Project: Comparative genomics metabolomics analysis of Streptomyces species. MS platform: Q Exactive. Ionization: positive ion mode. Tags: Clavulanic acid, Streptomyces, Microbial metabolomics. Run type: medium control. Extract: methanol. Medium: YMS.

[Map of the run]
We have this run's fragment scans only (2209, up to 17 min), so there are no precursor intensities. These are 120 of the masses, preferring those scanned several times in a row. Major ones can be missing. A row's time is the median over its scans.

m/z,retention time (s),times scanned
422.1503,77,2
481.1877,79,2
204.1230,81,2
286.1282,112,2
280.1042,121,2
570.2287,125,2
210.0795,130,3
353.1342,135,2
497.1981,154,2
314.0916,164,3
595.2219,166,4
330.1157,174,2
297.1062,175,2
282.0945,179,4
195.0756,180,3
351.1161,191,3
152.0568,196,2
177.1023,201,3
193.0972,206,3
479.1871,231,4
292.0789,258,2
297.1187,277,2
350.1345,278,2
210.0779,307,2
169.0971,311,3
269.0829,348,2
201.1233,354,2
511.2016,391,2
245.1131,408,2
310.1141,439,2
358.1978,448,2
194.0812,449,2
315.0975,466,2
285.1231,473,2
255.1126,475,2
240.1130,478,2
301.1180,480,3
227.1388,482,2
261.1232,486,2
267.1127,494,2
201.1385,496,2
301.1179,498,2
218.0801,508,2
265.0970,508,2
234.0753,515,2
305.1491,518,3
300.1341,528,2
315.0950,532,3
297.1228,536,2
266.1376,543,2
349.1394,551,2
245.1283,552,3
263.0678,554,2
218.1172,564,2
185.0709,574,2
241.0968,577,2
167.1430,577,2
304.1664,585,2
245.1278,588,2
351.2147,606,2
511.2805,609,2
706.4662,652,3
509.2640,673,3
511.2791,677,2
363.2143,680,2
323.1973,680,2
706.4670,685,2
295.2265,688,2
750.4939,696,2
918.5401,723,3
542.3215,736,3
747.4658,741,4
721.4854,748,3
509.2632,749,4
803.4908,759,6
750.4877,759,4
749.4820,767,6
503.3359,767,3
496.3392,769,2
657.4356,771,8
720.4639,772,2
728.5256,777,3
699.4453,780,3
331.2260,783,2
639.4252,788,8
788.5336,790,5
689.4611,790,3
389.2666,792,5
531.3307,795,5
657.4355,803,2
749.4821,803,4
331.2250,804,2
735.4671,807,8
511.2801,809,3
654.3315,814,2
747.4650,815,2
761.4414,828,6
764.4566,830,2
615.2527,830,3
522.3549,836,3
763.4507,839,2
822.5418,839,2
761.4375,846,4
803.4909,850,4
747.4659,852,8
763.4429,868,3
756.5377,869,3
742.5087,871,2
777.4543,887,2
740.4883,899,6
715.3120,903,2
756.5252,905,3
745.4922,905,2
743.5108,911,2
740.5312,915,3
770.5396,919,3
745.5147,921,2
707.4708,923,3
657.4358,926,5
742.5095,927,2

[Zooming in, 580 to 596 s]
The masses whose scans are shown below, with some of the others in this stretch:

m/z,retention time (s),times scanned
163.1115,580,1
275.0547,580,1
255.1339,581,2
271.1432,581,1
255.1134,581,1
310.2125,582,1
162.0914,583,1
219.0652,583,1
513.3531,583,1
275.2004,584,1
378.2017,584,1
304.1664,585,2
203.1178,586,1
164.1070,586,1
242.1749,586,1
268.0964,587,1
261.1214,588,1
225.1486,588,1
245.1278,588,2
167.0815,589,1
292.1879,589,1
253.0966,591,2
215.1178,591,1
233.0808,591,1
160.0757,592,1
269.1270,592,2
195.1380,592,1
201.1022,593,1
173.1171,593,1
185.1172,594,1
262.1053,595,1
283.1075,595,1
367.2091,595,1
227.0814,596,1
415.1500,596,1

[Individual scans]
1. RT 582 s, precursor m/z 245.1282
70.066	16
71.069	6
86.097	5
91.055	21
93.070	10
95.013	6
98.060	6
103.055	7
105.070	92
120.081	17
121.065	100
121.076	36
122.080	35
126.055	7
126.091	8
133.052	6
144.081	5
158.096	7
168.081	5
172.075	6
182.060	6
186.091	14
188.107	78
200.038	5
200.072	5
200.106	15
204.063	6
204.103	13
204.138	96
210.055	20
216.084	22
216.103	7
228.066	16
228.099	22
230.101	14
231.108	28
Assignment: Ion C14H17N2O2+, likely [M+H]+ of C14H16N2O2; structure open.
Annotated peaks:
  70.066 C4H8N+ loss of C10H9NO2
  86.097 C5H12N+ loss of C9H5NO2
  91.055 C7H7+ loss of C7H10N2O2
  93.070 C7H9+ loss of C7H8N2O2
  95.013 C5H3O2+ loss of C9H14N2
  98.060 C5H8NO+ loss of C9H9NO
  103.055 C8H7+ loss of C6H10N2O2
  105.070 C8H9+ loss of C6H8N2O2
  120.081 C8H10N+ loss of C6H7NO2
  121.065 C8H9O+ loss of C6H8N2O
  121.076 C7H9N2+ loss of C7H8O2
  126.055 C6H8NO2+ loss of C8H9N
  126.091 C7H12NO+ loss of C7H5NO
  144.081 C10H10N+ loss of C4H7NO2
  168.081 C12H10N+ loss of C2H7NO2
  172.075 C11H10NO+ loss of C3H7NO
  182.060 C12H8NO+
  188.107 C12H14NO+ loss of C2H3NO
  200.072 C12H10NO2+ loss of C2H7N
  216.103 C13H14NO2+ loss of CH3N

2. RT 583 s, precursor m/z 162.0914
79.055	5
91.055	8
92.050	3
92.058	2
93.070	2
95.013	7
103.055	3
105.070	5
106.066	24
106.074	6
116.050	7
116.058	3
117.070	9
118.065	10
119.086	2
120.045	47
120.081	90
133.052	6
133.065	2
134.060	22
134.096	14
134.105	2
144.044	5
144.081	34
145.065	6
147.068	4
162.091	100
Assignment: Ion formula C10H12NO+; adduct and structure open.
Annotated peaks:
  79.055 C6H7+ loss of C4H5NO
  91.055 C7H7+ loss of C3H5NO
  105.070 C8H9+ loss of C2H3NO
  106.066 C7H8N+ loss of C3H4O
  116.050 C8H6N+ loss of C2H6O
  117.070 C9H9+ loss of CH3NO
  118.065 C8H8N+ loss of C2H4O
  120.045 C7H6NO+ loss of C3H6
  120.081 C8H10N+ loss of C2H2O
  134.060 C8H8NO+ loss of C2H4
  134.096 C9H12N+ loss of CO
  144.081 C10H10N+ loss of H2O
  145.065 C10H9O+ loss of NH3
  162.091 C10H12NO+ precursor

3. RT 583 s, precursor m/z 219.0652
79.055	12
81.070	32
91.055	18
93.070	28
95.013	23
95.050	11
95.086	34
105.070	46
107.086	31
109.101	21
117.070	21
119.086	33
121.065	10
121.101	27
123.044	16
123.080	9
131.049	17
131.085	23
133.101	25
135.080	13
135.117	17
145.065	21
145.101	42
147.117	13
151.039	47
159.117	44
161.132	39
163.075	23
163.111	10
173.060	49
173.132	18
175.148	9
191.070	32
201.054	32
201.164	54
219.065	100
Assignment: Ion formula C12H11O4+; adduct and structure open.

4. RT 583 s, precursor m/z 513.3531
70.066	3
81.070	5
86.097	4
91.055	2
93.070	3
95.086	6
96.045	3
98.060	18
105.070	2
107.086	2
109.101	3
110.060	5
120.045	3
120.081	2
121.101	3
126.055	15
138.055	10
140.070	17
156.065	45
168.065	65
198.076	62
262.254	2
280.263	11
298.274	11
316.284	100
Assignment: Tentative composition C27H49N2O7+.
Annotated peaks:
  81.070 C6H9+
  86.097 C5H12N+
  95.086 C7H11+
  98.060 C5H8NO+
  110.060 C6H8NO+
  126.055 C6H8NO2+
  138.055 C7H8NO2+
  140.070 C7H10NO2+
  156.065 C7H10NO3+
  168.065 C8H10NO3+
  198.076 C9H12NO4+
  280.263 C18H34NO+
  298.274 C18H36NO2+
  316.284 C18H38NO3+ loss of C9H11NO4

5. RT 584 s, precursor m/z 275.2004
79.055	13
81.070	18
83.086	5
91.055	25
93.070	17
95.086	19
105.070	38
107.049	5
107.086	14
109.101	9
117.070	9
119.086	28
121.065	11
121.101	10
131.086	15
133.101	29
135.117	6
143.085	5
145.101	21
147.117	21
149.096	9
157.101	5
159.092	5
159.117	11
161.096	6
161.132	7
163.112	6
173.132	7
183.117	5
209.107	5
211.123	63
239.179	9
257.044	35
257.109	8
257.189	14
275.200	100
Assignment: Ion formula C18H27O2+; adduct and structure open. Likely class: Fatty Acyls.
Annotated peaks:
  79.055 C6H7+ loss of C12H20O2
  81.070 C6H9+ loss of C12H18O2
  83.086 C6H11+ loss of C12H16O2
  91.055 C7H7+ loss of C11H20O2
  93.070 C7H9+ loss of C11H18O2
  95.086 C7H11+ loss of C11H16O2
  105.070 C8H9+ loss of C10H18O2
  107.049 C7H7O+ loss of C11H20O
  107.086 C8H11+ loss of C10H16O2
  109.101 C8H13+ loss of C10H14O2
  117.070 C9H9+ loss of C9H18O2
  119.086 C9H11+ loss of C9H16O2
  121.065 C8H9O+ loss of C10H18O
  121.101 C9H13+ loss of C9H14O2
  131.086 C10H11+ loss of C8H16O2
  133.101 C10H13+ loss of C8H14O2
  135.117 C10H15+ loss of C8H12O2
  143.085 C11H11+ loss of C7H16O2
  145.101 C11H13+ loss of C7H14O2
  147.117 C11H15+ loss of C7H12O2
  149.096 C10H13O+ loss of C8H14O
  157.101 C12H13+ loss of C6H14O2
  159.117 C12H15+ loss of C6H12O2
  161.096 C11H13O+ loss of C7H14O
  161.132 C12H17+ loss of C6H10O2
  163.112 C11H15O+ loss of C7H12O
  173.132 C13H17+ loss of C5H10O2
  239.179 C18H23+ loss of 2 H2O
  275.200 C18H27O2+ precursor

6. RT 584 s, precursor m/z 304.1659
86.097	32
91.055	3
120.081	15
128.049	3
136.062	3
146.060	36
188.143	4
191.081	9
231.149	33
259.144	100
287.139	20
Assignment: Ion C16H22N3O3+, likely [M+H]+ of C16H21N3O3; structure open. Likely class: Carboxylic acids and derivatives.
Annotated peaks:
  86.097 C5H12N+
  120.081 C8H10N+ loss of C8H12N2O3
  146.060 C9H8NO+ loss of C7H14N2O2
  191.081 C10H11N2O2+ loss of C6H11NO
  231.149 C14H19N2O+ loss of C2H3NO2
  259.144 C15H19N2O2+ loss of CH3NO
  287.139 C16H19N2O3+ loss of NH3

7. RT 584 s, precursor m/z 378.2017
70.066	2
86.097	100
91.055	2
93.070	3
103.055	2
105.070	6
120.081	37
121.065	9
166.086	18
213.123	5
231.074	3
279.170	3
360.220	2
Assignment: Ion C19H28N3O5+, likely [M+H]+ of C19H27N3O5; structure open.
Annotated peaks:
  86.097 C5H12N+
  105.070 C8H9+
  120.081 C8H10N+
  121.065 C8H9O+
  166.086 C9H12NO2+
  213.123 C10H17N2O3+ loss of C9H11NO2

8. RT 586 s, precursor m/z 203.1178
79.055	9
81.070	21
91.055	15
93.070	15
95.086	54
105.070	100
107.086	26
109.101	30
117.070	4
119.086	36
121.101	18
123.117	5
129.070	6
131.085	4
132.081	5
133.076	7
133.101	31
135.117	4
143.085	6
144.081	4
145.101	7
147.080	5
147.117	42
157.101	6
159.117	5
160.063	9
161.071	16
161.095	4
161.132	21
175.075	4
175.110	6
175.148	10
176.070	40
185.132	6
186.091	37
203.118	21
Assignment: Tentative composition C12H15N2O+.
Annotated peaks:
  79.055 C6H7+ loss of C6H8N2O
  81.070 C6H9+ loss of C6H6N2O
  91.055 C7H7+ loss of C5H8N2O
  93.070 C7H9+ loss of C5H6N2O
  95.086 C7H11+ loss of C5H4N2O
  105.070 C8H9+ loss of C4H6N2O
  107.086 C8H11+ loss of C4H4N2O
  109.101 C8H13+ loss of C4H2N2O
  117.070 C9H9+ loss of C3H6N2O
  119.086 C9H11+ loss of C3H4N2O
  121.101 C9H13+ loss of C3H2N2O
  129.070 C10H9+ loss of C2H6N2O
  131.085 C10H11+ loss of C2H4N2O
  132.081 C9H10N+ loss of C3H5NO
  133.076 C8H9N2+ loss of C4H6O
  133.101 C10H13+ loss of C2H2N2O
  135.117 C10H15+ loss of C2N2O
  143.085 C11H11+ loss of CH4N2O
  144.081 C10H10N+ loss of C2H5NO
  145.101 C11H13+ loss of CH2N2O
  147.080 C10H11O+ loss of C2H4N2
  147.117 C11H15+ loss of CN2O
  161.071 C9H9N2O+ loss of C3H6
  186.091 C12H12NO+ loss of NH3
  203.118 C12H15N2O+ precursor

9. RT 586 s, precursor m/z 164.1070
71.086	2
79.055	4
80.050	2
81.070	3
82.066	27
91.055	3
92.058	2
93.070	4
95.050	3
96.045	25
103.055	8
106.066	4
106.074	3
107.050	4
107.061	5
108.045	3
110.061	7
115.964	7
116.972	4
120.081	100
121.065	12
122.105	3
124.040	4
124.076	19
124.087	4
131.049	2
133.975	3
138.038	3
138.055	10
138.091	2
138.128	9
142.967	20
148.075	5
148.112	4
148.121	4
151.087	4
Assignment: Ion formula C10H14NO+; adduct and structure open.
Annotated peaks:
  82.066 C5H8N+ loss of C5H6O
  93.070 C7H9+ loss of C3H5NO
  96.045 C5H6NO+ loss of C5H8
  103.055 C8H7+ loss of C2H7NO
  110.061 C6H8NO+ loss of C4H6
  120.081 C8H10N+ loss of C2H4O
  121.065 C8H9O+ loss of C2H5N
  124.076 C7H10NO+ loss of C3H4
  148.075 C9H10NO+ loss of CH4

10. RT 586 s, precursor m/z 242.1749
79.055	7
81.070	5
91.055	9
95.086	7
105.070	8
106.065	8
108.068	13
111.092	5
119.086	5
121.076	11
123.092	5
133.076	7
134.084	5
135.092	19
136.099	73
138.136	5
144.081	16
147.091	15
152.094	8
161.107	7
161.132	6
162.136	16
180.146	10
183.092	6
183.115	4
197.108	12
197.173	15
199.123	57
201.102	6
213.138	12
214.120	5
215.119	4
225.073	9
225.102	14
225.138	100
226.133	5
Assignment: Ion formula C13H24NO3+; adduct and structure open. Another ion of the same compound would help confirm this. Some main peaks are unassigned, so the spectrum may be mixed.

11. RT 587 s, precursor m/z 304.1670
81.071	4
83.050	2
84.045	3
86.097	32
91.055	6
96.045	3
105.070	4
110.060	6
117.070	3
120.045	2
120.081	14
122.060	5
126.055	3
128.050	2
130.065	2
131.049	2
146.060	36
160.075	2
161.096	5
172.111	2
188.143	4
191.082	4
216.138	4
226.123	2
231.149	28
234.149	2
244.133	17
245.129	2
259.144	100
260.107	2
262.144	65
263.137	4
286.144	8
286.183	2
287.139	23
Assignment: Small ions: 120.081 C8H10N+, 110.060 C6H8NO+, 91.055 C7H7+, 86.097 C5H12N+. Possible markers: 86.097 (leucine or isoleucine immonium). No formula scored well. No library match.

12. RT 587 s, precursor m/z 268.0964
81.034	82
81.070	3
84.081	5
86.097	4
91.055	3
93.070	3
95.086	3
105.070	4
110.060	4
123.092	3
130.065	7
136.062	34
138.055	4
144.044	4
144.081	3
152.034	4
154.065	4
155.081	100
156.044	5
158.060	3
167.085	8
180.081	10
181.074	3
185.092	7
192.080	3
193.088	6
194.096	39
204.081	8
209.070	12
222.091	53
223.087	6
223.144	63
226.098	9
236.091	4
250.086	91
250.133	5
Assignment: Ion C16H14NO3+, likely [M+H]+ of C16H13NO3; structure open.
Annotated peaks:
  81.034 C5H5O+ loss of C11H9NO2
  110.060 C6H8NO+ loss of C10H6O2
  130.065 C9H8N+ loss of C7H6O3
  138.055 C7H8NO2+ loss of C9H6O
  144.044 C9H6NO+ loss of C7H8O2
  152.034 C7H6NO3+ loss of C9H8
  154.065 C11H8N+ loss of C5H6O3
  156.044 C10H6NO+ loss of C6H8O2
  167.085 C13H11+ loss of C3H3NO3
  180.081 C13H10N+ loss of C3H4O3
  194.096 C14H12N+ loss of C2H2O3
  204.081 C15H10N+ loss of CH2O2 + H2O
  222.091 C15H12NO+ loss of CH2O2
  250.086 C16H12NO2+ loss of H2O

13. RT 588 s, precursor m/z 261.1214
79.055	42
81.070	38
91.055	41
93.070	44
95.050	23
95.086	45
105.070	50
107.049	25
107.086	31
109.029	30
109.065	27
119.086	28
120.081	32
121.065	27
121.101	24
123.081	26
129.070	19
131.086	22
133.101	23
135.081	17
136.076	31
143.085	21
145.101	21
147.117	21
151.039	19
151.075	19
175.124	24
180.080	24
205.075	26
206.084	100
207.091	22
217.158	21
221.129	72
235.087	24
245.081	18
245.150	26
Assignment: Small ions: 151.039 C8H7O3+, 147.117 C11H15+, 145.101 C11H13+, 143.085 C11H11+, 136.076 C8H10NO+, 135.081 C9H11O+, 133.101 C10H13+, 131.086 C10H11+, 123.081 C8H11O+, 121.101 C9H13+, 121.065 C8H9O+, 120.081 C8H10N+, 119.086 C9H11+, 109.065 C7H9O+, 109.029 C6H5O2+, 107.086 C8H11+, 107.049 C7H7O+, 105.070 C8H9+, 95.086 C7H11+, 95.050 C6H7O+, 93.070 C7H9+, 91.055 C7H7+, 81.070 C6H9+, 79.055 C6H7+. Possible markers: 136.076 (tyrosine immonium), 120.081 (phenylalanine immonium), 91.055 (benzyl or tropylium). No formula scored well. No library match.

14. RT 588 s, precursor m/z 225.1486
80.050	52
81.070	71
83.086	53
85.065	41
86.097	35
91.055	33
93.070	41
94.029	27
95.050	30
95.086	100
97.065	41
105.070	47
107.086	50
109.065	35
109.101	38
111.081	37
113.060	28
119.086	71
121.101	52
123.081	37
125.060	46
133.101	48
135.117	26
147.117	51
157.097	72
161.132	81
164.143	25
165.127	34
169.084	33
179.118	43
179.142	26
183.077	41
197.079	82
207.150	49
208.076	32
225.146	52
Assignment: Losses from the precursor: C2H4O2 to 165.127, CH2O2 + H2O to 161.132. Small ions: 165.127 C11H17O+, 164.143 C11H18N+, 161.132 C12H17+, 157.097 C7H13N2O2+, 147.117 C11H15+, 135.117 C10H15+, 133.101 C10H13+, 125.060 C7H9O2+, 123.081 C8H11O+, 121.101 C9H13+, 119.086 C9H11+, 113.060 C6H9O2+, 111.081 C7H11O+, 109.101 C8H13+, 109.065 C7H9O+, 107.086 C8H11+, 105.070 C8H9+, 97.065 C6H9O+, 95.086 C7H11+, 95.050 C6H7O+, 93.070 C7H9+, 91.055 C7H7+, 86.097 C5H12N+, 85.065 C5H9O+, 83.086 C6H11+, 81.070 C6H9+. Possible markers: 91.055 (benzyl or tropylium), 86.097 (leucine or isoleucine immonium). No formula scored well. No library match.

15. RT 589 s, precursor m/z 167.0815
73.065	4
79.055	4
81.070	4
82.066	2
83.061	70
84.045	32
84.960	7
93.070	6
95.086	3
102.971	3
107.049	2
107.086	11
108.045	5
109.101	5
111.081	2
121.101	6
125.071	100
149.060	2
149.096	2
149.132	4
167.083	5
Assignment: Ion formula C8H11N2O2+; adduct and structure open.
Structure candidates for C8H10N2O2 [M+H]+, most likely first:
  N-(5-acetyl-1H-pyrrol-3-yl)acetamide, CC(=O)Nc1c[nH]c(C(C)=O)c1 8%
  1-(4-acetylpyrazin-1-yl)ethanone, CC(=O)N1C=CN(C(C)=O)C=C1 7%
  something else 85%
Annotated peaks:
  83.061 C4H7N2+ loss of C4H4O2
  84.045 C4H6NO+ loss of C4H5NO
  93.070 C7H9+ loss of CH2N2O2
  108.045 C6H6NO+ loss of C2H5NO
  125.071 C6H9N2O+ loss of C2H2O
  167.083 C8H11N2O2+ precursor

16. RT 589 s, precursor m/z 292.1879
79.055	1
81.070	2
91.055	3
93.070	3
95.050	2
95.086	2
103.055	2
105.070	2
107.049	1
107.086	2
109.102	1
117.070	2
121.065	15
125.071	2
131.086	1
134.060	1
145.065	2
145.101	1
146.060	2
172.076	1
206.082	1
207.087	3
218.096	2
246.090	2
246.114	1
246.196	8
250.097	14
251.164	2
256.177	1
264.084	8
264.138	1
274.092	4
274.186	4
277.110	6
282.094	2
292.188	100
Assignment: Tentative composition C15H27NNaO3+. Another ion of the same compound would help confirm this.

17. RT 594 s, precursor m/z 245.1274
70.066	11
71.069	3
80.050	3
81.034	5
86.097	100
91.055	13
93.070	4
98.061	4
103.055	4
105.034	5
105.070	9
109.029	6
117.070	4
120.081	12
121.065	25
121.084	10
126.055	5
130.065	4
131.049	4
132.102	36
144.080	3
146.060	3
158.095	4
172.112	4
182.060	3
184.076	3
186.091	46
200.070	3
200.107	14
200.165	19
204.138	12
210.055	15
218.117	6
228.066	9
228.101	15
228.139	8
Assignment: Losses from the precursor: NH3 to 228.101, CH3NO to 200.107. Small ions: 126.055 C6H8NO2+, 121.065 C8H9O+, 120.081 C8H10N+, 109.029 C6H5O2+, 105.070 C8H9+, 91.055 C7H7+, 86.097 C5H12N+. No formula scored well. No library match.

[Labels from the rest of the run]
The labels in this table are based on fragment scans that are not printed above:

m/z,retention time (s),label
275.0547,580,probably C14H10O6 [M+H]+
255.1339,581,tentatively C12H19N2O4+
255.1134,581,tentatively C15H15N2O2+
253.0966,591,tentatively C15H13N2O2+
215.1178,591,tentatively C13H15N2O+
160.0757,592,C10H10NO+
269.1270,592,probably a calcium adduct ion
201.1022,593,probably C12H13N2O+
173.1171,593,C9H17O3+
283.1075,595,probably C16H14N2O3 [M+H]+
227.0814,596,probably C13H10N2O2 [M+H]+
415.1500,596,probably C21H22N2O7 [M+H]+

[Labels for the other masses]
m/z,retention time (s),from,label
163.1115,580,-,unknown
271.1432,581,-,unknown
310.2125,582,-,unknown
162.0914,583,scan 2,C10H12NO+
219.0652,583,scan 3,probably C12H11O4+
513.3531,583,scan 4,tentatively C27H49N2O7+
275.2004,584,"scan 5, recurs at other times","C18H27O2+ (perhaps background, or a peak's tail)"
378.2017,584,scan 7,probably C19H27N3O5 [M+H]+
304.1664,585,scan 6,probably C16H21N3O3 [M+H]+
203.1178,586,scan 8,tentatively C12H15N2O+
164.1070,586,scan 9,C10H14NO+
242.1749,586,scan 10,probably C13H24NO3+ (the spectrum may be mixed)
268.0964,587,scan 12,probably C16H13NO3 [M+H]+
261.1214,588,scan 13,unknown
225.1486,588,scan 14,unknown
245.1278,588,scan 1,probably C14H16N2O2 [M+H]+
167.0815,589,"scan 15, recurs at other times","C8H11N2O2+ (perhaps background, or a peak's tail)"
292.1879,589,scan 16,tentatively C15H27NNaO3+
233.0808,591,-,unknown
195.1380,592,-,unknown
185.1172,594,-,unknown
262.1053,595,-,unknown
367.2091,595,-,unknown